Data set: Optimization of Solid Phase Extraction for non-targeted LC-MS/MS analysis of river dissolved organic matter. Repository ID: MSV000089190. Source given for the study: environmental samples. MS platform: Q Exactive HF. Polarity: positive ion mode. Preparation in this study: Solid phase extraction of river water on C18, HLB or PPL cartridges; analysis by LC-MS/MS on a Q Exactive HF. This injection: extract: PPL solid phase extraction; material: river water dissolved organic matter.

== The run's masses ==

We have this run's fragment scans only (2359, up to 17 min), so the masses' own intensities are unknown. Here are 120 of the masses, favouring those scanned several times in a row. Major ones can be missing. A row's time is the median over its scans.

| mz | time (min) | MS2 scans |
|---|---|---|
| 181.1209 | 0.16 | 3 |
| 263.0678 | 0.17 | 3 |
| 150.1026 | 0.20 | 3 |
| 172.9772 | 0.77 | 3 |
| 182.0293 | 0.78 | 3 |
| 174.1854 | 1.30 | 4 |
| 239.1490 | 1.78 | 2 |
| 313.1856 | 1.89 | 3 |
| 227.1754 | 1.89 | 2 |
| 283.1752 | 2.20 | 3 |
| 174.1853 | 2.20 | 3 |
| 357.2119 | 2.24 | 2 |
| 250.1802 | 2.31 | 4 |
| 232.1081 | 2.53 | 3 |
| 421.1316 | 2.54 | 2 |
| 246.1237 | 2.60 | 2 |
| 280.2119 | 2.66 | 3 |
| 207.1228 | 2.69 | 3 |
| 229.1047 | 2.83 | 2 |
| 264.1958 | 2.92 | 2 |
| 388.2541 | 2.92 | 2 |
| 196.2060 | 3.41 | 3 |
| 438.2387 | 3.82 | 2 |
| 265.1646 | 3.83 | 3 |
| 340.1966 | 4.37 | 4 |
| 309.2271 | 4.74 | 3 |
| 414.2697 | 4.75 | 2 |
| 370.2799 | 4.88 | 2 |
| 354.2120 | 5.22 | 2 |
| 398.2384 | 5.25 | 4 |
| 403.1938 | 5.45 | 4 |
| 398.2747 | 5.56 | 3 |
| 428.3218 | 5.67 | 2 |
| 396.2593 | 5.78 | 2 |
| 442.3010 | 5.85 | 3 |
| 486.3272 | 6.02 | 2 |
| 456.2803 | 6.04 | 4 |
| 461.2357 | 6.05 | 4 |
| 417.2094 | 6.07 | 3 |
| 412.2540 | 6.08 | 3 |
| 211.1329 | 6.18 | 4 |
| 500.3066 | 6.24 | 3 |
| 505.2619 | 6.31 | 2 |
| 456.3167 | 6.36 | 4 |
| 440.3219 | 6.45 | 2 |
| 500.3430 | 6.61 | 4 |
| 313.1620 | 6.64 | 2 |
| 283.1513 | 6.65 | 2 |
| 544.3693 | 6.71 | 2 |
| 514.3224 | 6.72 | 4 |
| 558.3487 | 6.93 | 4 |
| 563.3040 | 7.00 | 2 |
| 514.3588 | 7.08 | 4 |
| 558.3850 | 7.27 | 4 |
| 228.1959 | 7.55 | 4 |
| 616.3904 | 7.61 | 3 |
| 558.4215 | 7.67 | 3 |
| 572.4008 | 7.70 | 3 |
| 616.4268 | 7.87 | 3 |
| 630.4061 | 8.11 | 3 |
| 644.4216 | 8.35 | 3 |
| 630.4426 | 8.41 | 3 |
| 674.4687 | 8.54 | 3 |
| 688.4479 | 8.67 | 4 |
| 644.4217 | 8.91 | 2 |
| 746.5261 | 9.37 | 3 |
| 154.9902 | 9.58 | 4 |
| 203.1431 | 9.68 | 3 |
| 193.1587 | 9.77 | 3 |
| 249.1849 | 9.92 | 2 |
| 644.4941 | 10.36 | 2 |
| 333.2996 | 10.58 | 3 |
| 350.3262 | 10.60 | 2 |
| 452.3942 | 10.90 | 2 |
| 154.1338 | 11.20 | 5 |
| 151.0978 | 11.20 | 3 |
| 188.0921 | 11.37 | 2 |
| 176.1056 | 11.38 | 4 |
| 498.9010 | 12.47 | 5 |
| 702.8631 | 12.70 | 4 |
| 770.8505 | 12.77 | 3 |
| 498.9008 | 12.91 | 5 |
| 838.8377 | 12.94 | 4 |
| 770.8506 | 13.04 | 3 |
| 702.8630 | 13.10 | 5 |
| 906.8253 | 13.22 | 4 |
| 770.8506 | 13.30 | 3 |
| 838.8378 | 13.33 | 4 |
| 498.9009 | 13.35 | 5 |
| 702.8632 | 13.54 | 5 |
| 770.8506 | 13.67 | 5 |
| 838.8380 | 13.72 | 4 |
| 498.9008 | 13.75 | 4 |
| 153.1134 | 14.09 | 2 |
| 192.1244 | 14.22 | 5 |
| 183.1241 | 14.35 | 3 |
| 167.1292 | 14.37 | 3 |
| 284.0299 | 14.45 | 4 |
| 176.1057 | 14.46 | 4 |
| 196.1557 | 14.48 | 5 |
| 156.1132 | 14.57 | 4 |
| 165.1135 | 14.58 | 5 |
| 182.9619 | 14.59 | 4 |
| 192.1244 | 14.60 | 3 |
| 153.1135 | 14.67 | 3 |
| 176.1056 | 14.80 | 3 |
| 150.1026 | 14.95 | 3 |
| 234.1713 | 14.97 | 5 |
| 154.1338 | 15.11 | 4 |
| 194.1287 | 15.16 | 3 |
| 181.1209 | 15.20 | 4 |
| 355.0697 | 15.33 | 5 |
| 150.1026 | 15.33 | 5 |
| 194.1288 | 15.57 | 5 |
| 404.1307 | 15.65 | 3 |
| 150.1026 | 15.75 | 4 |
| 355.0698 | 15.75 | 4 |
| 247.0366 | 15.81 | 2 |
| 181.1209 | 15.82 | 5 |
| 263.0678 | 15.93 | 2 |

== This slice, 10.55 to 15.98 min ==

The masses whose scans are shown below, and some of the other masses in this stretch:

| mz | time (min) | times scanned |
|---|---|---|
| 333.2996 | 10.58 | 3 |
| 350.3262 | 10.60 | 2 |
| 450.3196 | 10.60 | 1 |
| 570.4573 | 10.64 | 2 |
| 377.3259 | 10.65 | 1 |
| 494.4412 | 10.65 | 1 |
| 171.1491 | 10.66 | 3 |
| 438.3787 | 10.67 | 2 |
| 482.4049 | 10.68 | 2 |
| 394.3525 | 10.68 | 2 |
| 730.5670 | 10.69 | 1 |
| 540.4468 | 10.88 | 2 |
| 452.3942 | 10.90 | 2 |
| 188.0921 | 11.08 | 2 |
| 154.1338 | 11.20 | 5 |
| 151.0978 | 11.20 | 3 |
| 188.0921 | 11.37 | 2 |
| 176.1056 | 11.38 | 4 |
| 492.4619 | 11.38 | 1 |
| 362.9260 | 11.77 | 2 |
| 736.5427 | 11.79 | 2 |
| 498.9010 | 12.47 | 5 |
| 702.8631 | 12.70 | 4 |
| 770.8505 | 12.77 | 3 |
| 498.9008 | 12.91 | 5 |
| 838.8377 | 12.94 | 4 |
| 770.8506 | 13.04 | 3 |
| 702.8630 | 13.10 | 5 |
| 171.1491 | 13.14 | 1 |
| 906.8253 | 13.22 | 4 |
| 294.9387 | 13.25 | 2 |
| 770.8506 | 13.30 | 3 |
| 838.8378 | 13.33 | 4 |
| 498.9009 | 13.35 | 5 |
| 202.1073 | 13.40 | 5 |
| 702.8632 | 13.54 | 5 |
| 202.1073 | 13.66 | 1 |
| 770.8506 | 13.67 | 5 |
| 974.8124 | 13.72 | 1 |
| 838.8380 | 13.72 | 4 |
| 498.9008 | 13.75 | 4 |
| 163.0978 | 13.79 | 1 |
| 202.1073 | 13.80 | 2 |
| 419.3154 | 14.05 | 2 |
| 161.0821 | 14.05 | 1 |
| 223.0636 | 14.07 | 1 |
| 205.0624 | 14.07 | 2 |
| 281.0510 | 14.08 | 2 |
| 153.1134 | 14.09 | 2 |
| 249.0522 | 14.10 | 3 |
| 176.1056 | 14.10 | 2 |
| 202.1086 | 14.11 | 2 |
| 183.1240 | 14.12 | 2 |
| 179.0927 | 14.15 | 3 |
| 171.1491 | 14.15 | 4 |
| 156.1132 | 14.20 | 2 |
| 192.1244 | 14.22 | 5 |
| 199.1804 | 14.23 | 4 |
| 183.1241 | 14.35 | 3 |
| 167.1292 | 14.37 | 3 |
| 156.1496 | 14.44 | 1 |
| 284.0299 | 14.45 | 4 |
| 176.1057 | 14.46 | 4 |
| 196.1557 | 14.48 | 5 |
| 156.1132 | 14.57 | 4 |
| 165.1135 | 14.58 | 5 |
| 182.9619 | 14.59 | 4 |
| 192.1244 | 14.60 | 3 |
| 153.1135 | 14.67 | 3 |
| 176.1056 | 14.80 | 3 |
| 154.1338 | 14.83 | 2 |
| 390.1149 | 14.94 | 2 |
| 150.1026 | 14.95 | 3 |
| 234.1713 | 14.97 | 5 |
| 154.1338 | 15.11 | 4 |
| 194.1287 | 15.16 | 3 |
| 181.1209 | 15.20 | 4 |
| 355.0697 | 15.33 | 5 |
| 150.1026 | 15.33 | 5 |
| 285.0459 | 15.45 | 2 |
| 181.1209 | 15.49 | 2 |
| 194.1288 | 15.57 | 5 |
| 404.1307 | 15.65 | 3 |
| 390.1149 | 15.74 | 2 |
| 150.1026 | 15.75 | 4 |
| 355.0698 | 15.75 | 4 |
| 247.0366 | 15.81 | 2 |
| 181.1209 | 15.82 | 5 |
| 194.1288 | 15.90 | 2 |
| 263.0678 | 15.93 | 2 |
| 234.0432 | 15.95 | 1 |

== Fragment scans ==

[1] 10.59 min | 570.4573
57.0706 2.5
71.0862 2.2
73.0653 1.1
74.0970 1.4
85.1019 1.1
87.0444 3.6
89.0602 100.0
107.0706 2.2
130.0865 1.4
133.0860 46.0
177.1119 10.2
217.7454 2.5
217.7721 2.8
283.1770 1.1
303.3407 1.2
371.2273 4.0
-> Likely formula C29H60O9 ([M+NH4]+, ion C29H64NO9+). Confidence 0.95.
Possible structures for C29H60O9 [M+NH4]+ (probability):
- CCCCCCCCCCCC(C)OCCOCCOCCOCCOCCOCCOCCOCCO (0.26)
- CCCCCCCCCCCCCOCCOCCOCCOCCOCCOCCOCCOCCO (0.14)
- CCCCCCCCCCC(CC)OCCOCCOCCOCCOCCOCCOCCOCCO (in silico) (0.04)
- CCCCCCC(CCCCCC)OCCOCCOCCOCCOCCOCCOCCOCCO (in silico) (0.03)
- other (0.53)
Peak formulas, by exact mass:
- 89.0602 C4H9O2+
- 133.0860 C6H13O3+
- 177.1119 C8H17O4+
- 371.2273 C16H35O9+

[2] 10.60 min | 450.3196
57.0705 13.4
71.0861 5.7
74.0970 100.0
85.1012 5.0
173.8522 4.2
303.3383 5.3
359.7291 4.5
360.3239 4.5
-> By mass alone: 85.1012 C6H13+, 74.0970 C4H12N+.

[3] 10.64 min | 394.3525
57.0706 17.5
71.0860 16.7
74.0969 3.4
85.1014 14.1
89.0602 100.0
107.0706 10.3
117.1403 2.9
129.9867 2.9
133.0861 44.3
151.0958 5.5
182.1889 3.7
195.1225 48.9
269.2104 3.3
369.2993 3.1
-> Likely formula C21H44O5 ([M+NH4]+, ion C21H48NO5+). Confidence 0.97.
Peak formulas, by exact mass:
- 57.0706 C4H9+
- 71.0860 C5H11+
- 85.1014 C6H13+
- 107.0706 C4H11O3+
- 151.0958 C6H15O4+
- 195.1225 C8H19O5+

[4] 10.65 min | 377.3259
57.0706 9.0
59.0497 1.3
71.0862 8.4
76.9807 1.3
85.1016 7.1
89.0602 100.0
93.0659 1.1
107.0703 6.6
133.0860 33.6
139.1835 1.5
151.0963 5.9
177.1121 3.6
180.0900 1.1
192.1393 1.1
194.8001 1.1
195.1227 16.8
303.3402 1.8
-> Appears at about the same time as scan 3, and together they fit one molecule, C21H44O5, as [M+NH4]+ there and [M+H]+ here. [M+H]+ of C21H44O5; a weak lead is 2-[2-[2-(2-tridecoxyethoxy)ethoxy]ethoxy]ethanol, CCCCCCCCCCCCCOCCOCCOCCOCCO or something close to it. Confidence 0.58.
Peak formulas, by exact mass:
- 57.0706 C4H9+
- 71.0862 C5H11+
- 85.1016 C6H13+
- 107.0703 C4H11O3+
- 151.0963 C6H15O4+
- 195.1227 C8H19O5+

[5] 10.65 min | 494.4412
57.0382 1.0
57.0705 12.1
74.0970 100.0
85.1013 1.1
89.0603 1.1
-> Ion formula probably C27H60NO6+. This spectrum alone may not be enough to confirm it. Confidence 0.59.
Peak formulas, by exact mass:
- 57.0705 C4H9+

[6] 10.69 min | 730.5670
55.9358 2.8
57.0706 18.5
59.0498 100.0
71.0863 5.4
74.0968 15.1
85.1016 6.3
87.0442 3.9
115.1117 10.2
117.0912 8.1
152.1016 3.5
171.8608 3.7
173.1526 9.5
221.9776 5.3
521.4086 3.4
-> Likely formula C37H76O12 ([M+NH4]+, ion C37H80NO12+). Confidence 0.86.
Possible structures for C37H76O12 [M+NH4]+ (probability):
- CCCCOCC(C)OCC(C)OCC(C)OCC(C)OCC(C)OCC(C)OCC(C)OCC(C)OCC(C)OCC(C)OCC(C)O (0.35)
- CCCCOC(C)COC(C)COC(C)COC(C)COC(C)COC(C)COC(C)COC(C)COC(C)COC(C)COC(C)CO (0.20)
- CCCCOCCCOCCCOCCCOCCCOCCCOCCCOCCCOCCCOCCCOCCCOCCCO (0.03)
- other (0.42)
Peak formulas, by exact mass:
- 57.0706 C4H9+
- 59.0498 C3H7O+
- 71.0863 C5H11+
- 85.1016 C6H13+
- 115.1117 C7H15O+
- 117.0912 C6H13O2+

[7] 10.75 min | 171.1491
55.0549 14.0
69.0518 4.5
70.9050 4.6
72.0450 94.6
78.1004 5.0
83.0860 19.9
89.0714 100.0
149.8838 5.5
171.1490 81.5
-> Likely formula C9H18N2O ([M+H]+, ion C9H19N2O+). Confidence 0.90.
Possible structures for C9H18N2O [M+H]+ (probability):
- 3-Cyclohexyl-1,1-dimethylurea, CN(C)C(=O)NC1CCCCC1 (0.24)
- other (0.76)
Peak formulas, by exact mass:
- 55.0549 C4H7+
- 72.0450 C3H6NO+
- 83.0860 C6H11+
- 89.0714 C3H9N2O+
- 171.1490 precursor

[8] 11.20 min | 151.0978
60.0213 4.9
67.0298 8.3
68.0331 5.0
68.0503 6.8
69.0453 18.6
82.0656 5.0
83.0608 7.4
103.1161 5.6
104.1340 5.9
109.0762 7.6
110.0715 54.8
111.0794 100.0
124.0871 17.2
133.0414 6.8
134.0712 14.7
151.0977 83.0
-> Ion formula C7H11N4+; adduct and structure open. Confidence 0.99.
Peak formulas, by exact mass:
- 67.0298 C3H3N2+
- 68.0503 C4H6N+
- 69.0453 C3H5N2+
- 82.0656 C5H8N+
- 83.0608 C4H7N2+
- 109.0762 C6H9N2+
- 110.0715 C5H8N3+
- 124.0871 C6H10N3+
- 134.0712 C7H8N3+
- 151.0977 precursor

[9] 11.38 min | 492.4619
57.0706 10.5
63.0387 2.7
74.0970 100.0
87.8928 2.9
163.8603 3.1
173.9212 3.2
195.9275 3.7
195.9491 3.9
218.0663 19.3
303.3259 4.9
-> Ion formula probably C28H62NO5+. This ion alone may not settle the call. Confidence 0.71.
Peak formulas, by exact mass:
- 57.0706 C4H9+
- 74.0970 C4H12N+

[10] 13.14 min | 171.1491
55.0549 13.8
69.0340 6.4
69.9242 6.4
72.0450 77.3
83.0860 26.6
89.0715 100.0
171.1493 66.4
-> Likely formula C9H18N2O ([M+H]+, ion C9H19N2O+). Confidence 0.90.
Possible structures for C9H18N2O [M+H]+ (probability):
- 3-Cyclohexyl-1,1-dimethylurea, CN(C)C(=O)NC1CCCCC1 (0.14)
- other (0.86)
Peak formulas, by exact mass:
- 55.0549 C4H7+
- 69.0340 C4H5O+
- 72.0450 C3H6NO+
- 83.0860 C6H11+
- 89.0715 C3H9N2O+
- 171.1493 precursor

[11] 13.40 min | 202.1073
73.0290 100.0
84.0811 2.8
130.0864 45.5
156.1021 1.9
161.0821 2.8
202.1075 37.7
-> Ion formula C9H16NO4+; adduct and structure open. Confidence 0.99.
Peak formulas, by exact mass:
- 73.0290 C3H5O2+
- 130.0864 C6H12NO2+
- 202.1075 precursor

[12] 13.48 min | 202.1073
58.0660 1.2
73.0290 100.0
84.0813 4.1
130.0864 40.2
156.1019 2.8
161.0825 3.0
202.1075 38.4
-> Ion formula C9H16NO4+; adduct and structure open. Confidence 0.99.
Peak formulas, by exact mass:
- 73.0290 C3H5O2+
- 84.0813 C5H10N+
- 130.0864 C6H12NO2+
- 202.1075 precursor

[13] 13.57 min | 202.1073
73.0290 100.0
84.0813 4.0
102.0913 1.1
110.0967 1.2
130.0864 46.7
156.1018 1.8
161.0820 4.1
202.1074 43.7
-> Ion formula C9H16NO4+; adduct and structure open. Confidence 0.99.
Peak formulas, by exact mass:
- 73.0290 C3H5O2+
- 130.0864 C6H12NO2+
- 161.0820 C7H13O4+
- 202.1074 precursor

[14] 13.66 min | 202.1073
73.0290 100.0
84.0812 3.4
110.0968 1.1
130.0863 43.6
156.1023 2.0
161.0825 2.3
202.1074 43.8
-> Ion formula C9H16NO4+; adduct and structure open. Confidence 0.99.
Peak formulas, by exact mass:
- 73.0290 C3H5O2+
- 130.0863 C6H12NO2+
- 202.1074 precursor

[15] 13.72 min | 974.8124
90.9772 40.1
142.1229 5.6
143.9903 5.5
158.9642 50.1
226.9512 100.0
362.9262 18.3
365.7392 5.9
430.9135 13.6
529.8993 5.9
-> Likely salt cluster ion. Confidence 0.88.

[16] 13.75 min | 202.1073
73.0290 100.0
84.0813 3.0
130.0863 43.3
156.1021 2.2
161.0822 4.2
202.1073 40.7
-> Ion formula C9H16NO4+; adduct and structure open. Confidence 0.99.
Peak formulas, by exact mass:
- 73.0290 C3H5O2+
- 130.0863 C6H12NO2+
- 202.1073 precursor

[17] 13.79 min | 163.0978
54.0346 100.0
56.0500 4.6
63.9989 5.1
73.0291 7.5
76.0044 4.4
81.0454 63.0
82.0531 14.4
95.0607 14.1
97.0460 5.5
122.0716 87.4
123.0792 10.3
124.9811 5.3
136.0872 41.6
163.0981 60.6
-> Ion formula C8H11N4+; adduct and structure open. Confidence 1.00.
Peak formulas, by exact mass:
- 54.0346 C3H4N+
- 56.0500 C3H6N+
- 81.0454 C4H5N2+
- 95.0607 C5H7N2+
- 122.0716 C6H8N3+
- 123.0792 C6H9N3+•
- 136.0872 C7H10N3+
- 163.0981 precursor

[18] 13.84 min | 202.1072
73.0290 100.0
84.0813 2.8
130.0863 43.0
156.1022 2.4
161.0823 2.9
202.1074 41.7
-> Ion formula C9H16NO4+; adduct and structure open. Confidence 0.99.
Peak formulas, by exact mass:
- 73.0290 C3H5O2+
- 130.0863 C6H12NO2+
- 202.1074 precursor

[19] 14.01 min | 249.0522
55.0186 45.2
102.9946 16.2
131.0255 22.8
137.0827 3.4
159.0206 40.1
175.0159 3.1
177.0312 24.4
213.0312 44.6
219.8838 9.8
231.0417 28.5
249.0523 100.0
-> Ion formula probably C9H14O6P+. Confidence 0.79.
Peak formulas, by exact mass:
- 55.0186 C3H3O+
- 159.0206 C6H8O3P+
- 175.0159 C6H8O4P+
- 177.0312 C6H10O4P+
- 213.0312 C9H10O4P+
- 231.0417 C9H12O5P+
- 249.0523 precursor

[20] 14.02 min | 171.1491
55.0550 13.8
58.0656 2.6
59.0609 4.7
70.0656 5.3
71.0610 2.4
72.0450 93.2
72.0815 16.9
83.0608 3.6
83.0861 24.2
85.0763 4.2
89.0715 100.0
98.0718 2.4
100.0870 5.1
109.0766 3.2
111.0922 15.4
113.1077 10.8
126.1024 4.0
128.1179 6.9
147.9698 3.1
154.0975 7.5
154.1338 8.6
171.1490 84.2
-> Likely formula C9H18N2O ([M+H]+, ion C9H19N2O+). Confidence 0.88.
Possible structures for C9H18N2O [M+H]+ (probability):
- 3-Cyclohexyl-1,1-dimethylurea, CN(C)C(=O)NC1CCCCC1 (0.14)
- other (0.86)
Peak formulas, by exact mass:
- 55.0550 C4H7+
- 59.0609 C2H7N2+
- 70.0656 C4H8N+
- 72.0450 C3H6NO+
- 72.0815 C4H10N+
- 83.0861 C6H11+
- 85.0763 C4H9N2+
- 89.0715 C3H9N2O+
- 111.0922 C6H11N2+
- 113.1077 C6H13N2+
- 171.1490 precursor

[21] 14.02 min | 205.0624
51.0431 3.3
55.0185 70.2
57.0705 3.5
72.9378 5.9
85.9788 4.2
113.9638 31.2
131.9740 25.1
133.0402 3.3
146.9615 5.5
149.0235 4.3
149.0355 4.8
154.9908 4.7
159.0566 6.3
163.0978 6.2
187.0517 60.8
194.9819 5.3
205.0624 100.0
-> Mass differences fit H2O to 187.0517.

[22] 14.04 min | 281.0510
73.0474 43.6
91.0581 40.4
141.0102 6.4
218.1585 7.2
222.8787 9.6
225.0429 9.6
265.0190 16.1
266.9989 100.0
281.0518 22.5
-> Likely siloxane background ion. Confidence 0.95.

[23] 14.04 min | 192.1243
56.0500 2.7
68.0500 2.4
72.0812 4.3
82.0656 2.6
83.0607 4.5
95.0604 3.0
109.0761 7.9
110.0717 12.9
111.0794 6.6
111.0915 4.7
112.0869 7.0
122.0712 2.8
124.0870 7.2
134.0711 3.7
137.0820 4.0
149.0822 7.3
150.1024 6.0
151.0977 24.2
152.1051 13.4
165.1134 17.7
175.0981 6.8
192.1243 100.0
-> Ion formula C9H14N5+; adduct and structure open. Confidence 1.00.
Peak formulas, by exact mass:
- 56.0500 C3H6N+
- 68.0500 C4H6N+
- 72.0812 C4H10N+
- 82.0656 C5H8N+
- 83.0607 C4H7N2+
- 95.0604 C5H7N2+
- 109.0761 C6H9N2+
- 110.0717 C5H8N3+
- 111.0915 C6H11N2+
- 112.0869 C5H10N3+
- 122.0712 C6H8N3+
- 124.0870 C6H10N3+
- 134.0711 C7H8N3+
- 137.0820 C6H9N4+
- 149.0822 C7H9N4+
- 150.1024 C8H12N3+
- 151.0977 C7H11N4+
- 152.1051 C7H12N4+•
- 165.1134 C8H13N4+
- 175.0981 C9H11N4+
- 192.1243 precursor

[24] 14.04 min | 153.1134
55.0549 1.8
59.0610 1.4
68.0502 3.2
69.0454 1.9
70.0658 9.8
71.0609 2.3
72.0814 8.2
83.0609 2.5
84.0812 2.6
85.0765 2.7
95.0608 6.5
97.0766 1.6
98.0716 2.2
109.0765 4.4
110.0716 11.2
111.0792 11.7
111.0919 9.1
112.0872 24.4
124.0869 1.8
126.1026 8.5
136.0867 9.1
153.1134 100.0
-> Ion formula C7H13N4+; adduct and structure open. Confidence 0.99.
Peak formulas, by exact mass:
- 55.0549 C4H7+
- 59.0610 C2H7N2+
- 68.0502 C4H6N+
- 69.0454 C3H5N2+
- 70.0658 C4H8N+
- 71.0609 C3H7N2+
- 72.0814 C4H10N+
- 83.0609 C4H7N2+
- 84.0812 C5H10N+
- 85.0765 C4H9N2+
- 95.0608 C5H7N2+
- 97.0766 C5H9N2+
- 98.0716 C4H8N3+
- 109.0765 C6H9N2+
- 110.0716 C5H8N3+
- 111.0919 C6H11N2+
- 112.0872 C5H10N3+
- 124.0869 C6H10N3+
- 126.1026 C6H12N3+
- 136.0867 C7H10N3+
- 153.1134 precursor

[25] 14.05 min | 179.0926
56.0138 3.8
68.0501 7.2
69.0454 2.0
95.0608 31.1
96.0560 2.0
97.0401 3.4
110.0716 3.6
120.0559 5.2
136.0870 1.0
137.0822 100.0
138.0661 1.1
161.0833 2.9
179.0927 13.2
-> Ion formula C8H11N4O+; adduct and structure open. Confidence 1.00.
Peak formulas, by exact mass:
- 68.0501 C4H6N+
- 95.0608 C5H7N2+
- 120.0559 C6H6N3+
- 137.0822 C6H9N4+
- 179.0927 precursor

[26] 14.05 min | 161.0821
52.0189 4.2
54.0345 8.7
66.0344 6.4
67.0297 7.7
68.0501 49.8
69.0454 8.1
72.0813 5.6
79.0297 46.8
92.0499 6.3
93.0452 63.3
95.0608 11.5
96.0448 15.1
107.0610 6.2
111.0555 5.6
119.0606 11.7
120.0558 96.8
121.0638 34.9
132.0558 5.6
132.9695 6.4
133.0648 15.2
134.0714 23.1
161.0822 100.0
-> Ion formula C8H9N4+; adduct and structure open. Confidence 1.00.
Peak formulas, by exact mass:
- 52.0189 C3H2N+
- 54.0345 C3H4N+
- 66.0344 C4H4N+
- 67.0297 C3H3N2+
- 68.0501 C4H6N+
- 69.0454 C3H5N2+
- 79.0297 C4H3N2+
- 92.0499 C6H6N+
- 93.0452 C5H5N2+
- 95.0608 C5H7N2+
- 107.0610 C6H7N2+
- 119.0606 C7H7N2+
- 120.0558 C6H6N3+
- 121.0638 C6H7N3+•
- 132.0558 C7H6N3+
- 134.0714 C7H8N3+
- 161.0822 precursor

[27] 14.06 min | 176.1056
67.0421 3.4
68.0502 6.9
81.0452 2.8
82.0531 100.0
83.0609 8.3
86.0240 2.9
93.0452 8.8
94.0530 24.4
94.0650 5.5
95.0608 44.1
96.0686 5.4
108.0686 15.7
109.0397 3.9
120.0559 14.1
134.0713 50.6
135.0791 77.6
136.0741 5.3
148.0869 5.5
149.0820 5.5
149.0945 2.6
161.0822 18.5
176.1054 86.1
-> By mass alone: 161.0822 C8H9N4+, 149.0820 C7H9N4+, 148.0869 C8H10N3+, 134.0713 C7H8N3+, 120.0559 C6H6N3+, 94.0650 C6H8N+.

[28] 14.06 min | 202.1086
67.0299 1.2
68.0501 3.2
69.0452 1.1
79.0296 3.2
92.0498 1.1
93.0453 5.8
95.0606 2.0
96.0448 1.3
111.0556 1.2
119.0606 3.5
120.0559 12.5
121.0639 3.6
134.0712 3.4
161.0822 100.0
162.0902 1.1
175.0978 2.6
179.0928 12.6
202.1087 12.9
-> Ion formula C10H12N5+; adduct and structure open. Confidence 0.99.
Peak formulas, by exact mass:
- 93.0453 C5H5N2+
- 120.0559 C6H6N3+
- 161.0822 C8H9N4+
- 202.1087 precursor

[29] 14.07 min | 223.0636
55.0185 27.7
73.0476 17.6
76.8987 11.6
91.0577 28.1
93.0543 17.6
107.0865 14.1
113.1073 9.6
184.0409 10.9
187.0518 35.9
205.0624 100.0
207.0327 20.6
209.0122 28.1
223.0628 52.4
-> By mass alone: 93.0543 C3H9O3+.

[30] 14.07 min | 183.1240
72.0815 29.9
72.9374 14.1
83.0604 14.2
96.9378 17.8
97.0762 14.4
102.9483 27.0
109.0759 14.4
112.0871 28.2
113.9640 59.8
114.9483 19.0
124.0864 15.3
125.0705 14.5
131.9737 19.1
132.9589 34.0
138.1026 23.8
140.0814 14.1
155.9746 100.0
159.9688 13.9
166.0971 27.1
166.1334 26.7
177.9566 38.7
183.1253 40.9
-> Ion formula C8H15N4O+; adduct and structure open. This ion alone may not settle the call. Some main peaks are unassigned, so the spectrum may be mixed.

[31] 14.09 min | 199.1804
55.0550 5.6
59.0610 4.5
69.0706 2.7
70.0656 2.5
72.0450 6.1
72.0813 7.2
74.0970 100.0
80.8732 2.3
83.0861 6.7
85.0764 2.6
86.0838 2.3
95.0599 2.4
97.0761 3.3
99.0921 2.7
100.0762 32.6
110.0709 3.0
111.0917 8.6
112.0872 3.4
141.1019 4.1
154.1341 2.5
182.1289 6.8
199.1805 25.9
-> Tentatively 3-cyclohexyl-1,1-diethylurea, CCN(CC)C(=O)NC1CCCCC1 (C11H22N2O, [M+H]+). Confidence 0.56.
Possible structures for C11H22N2O [M+H]+ (probability):
- 3-cyclohexyl-1,1-diethylurea, CCN(CC)C(=O)NC1CCCCC1 (0.56)
- other (0.44)
Peak formulas, by exact mass:
- 55.0550 C4H7+
- 59.0610 C2H7N2+
- 72.0450 C3H6NO+
- 72.0813 C4H10N+
- 74.0970 C4H12N+
- 83.0861 C6H11+
- 100.0762 C5H10NO+
- 111.0917 C6H11N2+
- 141.1019 C7H13N2O+
- 199.1805 precursor

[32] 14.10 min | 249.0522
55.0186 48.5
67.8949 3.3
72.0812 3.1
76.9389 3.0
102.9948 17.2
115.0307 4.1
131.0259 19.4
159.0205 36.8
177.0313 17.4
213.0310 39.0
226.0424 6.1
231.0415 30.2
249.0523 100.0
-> Ion formula probably C9H14O6P+. Confidence 0.79.
Peak formulas, by exact mass:
- 55.0186 C3H3O+
- 159.0205 C6H8O3P+
- 177.0313 C6H10O4P+
- 213.0310 C9H10O4P+
- 231.0415 C9H12O5P+
- 249.0523 precursor

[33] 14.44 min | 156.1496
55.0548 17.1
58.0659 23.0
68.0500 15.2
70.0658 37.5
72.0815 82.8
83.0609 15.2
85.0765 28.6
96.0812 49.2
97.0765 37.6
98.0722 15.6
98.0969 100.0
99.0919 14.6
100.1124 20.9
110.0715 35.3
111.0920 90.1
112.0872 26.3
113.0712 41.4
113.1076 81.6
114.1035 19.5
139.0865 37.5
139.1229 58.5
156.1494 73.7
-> Ion formula probably C8H18N3+. Confidence 0.76.
Peak formulas, by exact mass:
- 55.0548 C4H7+
- 58.0659 C3H8N+
- 68.0500 C4H6N+
- 70.0658 C4H8N+
- 72.0815 C4H10N+
- 83.0609 C4H7N2+
- 85.0765 C4H9N2+
- 96.0812 C6H10N+
- 97.0765 C5H9N2+
- 98.0722 C4H8N3+
- 98.0969 C6H12N+
- 99.0919 C5H11N2+
- 100.1124 C6H14N+
- 111.0920 C6H11N2+
- 112.0872 C5H10N3+
- 113.1076 C6H13N2+
- 114.1035 C5H12N3+
- 139.1229 C8H15N2+
- 156.1494 precursor

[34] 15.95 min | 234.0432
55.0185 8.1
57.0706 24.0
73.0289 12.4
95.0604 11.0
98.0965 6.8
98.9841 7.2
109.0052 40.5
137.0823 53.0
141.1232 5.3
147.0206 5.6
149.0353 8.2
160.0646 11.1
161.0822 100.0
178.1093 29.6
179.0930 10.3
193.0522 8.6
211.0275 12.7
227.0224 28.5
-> By mass alone: 98.0965 C6H12N+, 95.0604 C5H7N2+, 73.0289 C3H5O2+.

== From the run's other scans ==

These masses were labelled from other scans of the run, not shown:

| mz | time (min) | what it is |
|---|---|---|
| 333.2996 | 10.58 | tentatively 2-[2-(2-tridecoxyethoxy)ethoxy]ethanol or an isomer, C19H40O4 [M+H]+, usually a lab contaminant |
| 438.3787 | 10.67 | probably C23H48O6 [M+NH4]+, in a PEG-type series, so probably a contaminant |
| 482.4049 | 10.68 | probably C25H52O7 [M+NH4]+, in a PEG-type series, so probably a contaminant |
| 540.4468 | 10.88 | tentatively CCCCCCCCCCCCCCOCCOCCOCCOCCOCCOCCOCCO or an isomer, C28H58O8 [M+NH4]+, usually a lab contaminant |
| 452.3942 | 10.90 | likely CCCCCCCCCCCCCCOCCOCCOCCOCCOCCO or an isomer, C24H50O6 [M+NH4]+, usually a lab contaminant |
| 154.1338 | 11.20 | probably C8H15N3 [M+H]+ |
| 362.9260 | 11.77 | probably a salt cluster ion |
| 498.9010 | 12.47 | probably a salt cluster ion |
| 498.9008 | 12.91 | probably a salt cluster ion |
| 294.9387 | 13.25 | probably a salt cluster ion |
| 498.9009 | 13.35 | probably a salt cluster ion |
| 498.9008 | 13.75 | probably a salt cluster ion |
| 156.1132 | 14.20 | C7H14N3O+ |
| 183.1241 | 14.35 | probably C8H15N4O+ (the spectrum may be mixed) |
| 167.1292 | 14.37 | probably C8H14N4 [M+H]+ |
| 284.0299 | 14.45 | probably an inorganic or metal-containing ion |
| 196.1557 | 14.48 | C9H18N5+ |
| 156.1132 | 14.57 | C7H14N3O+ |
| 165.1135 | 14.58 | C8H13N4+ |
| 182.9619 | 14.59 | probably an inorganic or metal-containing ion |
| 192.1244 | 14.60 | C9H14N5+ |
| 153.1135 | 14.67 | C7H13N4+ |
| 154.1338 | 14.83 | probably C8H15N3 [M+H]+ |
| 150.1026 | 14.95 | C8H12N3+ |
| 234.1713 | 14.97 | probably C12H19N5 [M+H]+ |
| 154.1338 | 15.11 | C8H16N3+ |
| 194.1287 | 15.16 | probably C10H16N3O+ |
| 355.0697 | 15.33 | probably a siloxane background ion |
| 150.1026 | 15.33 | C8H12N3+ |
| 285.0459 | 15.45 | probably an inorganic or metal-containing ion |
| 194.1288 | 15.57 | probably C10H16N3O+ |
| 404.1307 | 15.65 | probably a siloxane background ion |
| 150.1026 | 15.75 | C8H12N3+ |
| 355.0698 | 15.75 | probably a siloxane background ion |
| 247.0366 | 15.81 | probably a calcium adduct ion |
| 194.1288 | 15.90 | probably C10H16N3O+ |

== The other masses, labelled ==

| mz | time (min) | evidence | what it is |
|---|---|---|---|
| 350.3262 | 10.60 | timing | probably [M+NH4]+ of the molecule that gives 333.2996 (tentatively 2-[2-(2-tridecoxyethoxy)ethoxy]ethanol or an isomer), usually a lab contaminant |
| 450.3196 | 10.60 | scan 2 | unassigned |
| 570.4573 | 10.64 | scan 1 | probably C29H60O9 [M+NH4]+, in a PEG-type series, so probably a contaminant |
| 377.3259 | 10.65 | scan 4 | tentatively 2-[2-[2-(2-tridecoxyethoxy)ethoxy]ethoxy]ethanol or an isomer, C21H44O5 [M+H]+, usually a lab contaminant |
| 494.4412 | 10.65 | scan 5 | tentatively C27H60NO6+ |
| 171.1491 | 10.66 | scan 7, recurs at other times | probably C9H18N2O [M+H]+ (perhaps background, or a peak's tail) |
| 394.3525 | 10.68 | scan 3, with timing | probably [M+NH4]+ of the molecule that gives 377.3259 (C21H44O5), usually a lab contaminant |
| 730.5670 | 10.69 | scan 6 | probably C37H76O12 [M+NH4]+ |
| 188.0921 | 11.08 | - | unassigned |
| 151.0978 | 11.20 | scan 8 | C7H11N4+ |
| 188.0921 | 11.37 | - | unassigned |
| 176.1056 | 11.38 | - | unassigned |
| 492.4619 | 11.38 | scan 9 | tentatively C28H62NO5+ |
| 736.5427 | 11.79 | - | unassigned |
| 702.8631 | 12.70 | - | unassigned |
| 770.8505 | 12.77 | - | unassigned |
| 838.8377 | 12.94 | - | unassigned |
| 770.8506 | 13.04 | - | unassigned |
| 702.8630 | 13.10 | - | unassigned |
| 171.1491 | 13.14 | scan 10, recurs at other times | probably C9H18N2O [M+H]+ (perhaps background, or a peak's tail) |
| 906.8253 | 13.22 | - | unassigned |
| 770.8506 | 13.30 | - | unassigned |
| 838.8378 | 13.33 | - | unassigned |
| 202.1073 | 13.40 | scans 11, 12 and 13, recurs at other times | C9H16NO4+ (perhaps background, or a peak's tail) |
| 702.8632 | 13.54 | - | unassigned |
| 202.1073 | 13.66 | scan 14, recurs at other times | C9H16NO4+ (perhaps background, or a peak's tail) |
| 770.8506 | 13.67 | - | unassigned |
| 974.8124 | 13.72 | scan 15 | probably a salt cluster ion |
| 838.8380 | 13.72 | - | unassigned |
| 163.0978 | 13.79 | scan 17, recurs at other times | C8H11N4+ (perhaps background, or a peak's tail) |
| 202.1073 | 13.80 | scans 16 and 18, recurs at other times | C9H16NO4+ (perhaps background, or a peak's tail) |
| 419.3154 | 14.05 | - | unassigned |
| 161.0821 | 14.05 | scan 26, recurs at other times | C8H9N4+ (perhaps background, or a peak's tail) |
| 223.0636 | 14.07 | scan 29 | unassigned |
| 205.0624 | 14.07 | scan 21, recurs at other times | unassigned (perhaps background, or a peak's tail) |
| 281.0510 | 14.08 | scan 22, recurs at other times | probably a siloxane background ion (perhaps background, or a peak's tail) |
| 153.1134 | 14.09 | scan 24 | C7H13N4+ |
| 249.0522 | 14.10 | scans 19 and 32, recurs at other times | tentatively C9H14O6P+ (perhaps background, or a peak's tail) |
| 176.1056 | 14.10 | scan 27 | unassigned |
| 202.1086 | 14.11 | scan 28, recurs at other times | C10H12N5+ (perhaps background, or a peak's tail) |
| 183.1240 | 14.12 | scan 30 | probably C8H15N4O+ (the spectrum may be mixed) |
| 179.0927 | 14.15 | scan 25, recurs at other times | C8H11N4O+ (perhaps background, or a peak's tail) |
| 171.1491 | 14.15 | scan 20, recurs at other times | probably C9H18N2O [M+H]+ (perhaps background, or a peak's tail) |
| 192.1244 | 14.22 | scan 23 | C9H14N5+ |
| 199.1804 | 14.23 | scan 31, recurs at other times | tentatively 3-cyclohexyl-1,1-diethylurea, C11H22N2O [M+H]+ (perhaps background, or a peak's tail) |
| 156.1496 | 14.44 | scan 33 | tentatively C8H18N3+ |
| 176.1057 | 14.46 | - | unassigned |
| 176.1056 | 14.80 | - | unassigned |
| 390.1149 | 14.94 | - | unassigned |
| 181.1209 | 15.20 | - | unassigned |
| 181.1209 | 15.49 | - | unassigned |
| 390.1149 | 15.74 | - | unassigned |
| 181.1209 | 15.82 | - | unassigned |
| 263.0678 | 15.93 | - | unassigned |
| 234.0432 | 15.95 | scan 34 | unassigned |

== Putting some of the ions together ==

- At 10.58 min, 2 masses probably come from one molecule, tentatively 2-[2-(2-tridecoxyethoxy)ethoxy]ethanol or an isomer (C19H40O4), usually a lab contaminant: 333.2996 [M+H]+ and 350.3262 [M+NH4]+.
- At 10.65 min, 2 masses probably come from one molecule, tentatively 2-[2-[2-(2-tridecoxyethoxy)ethoxy]ethoxy]ethanol or an isomer (C21H44O5), usually a lab contaminant: 377.3259 [M+H]+ and 394.3525 [M+NH4]+.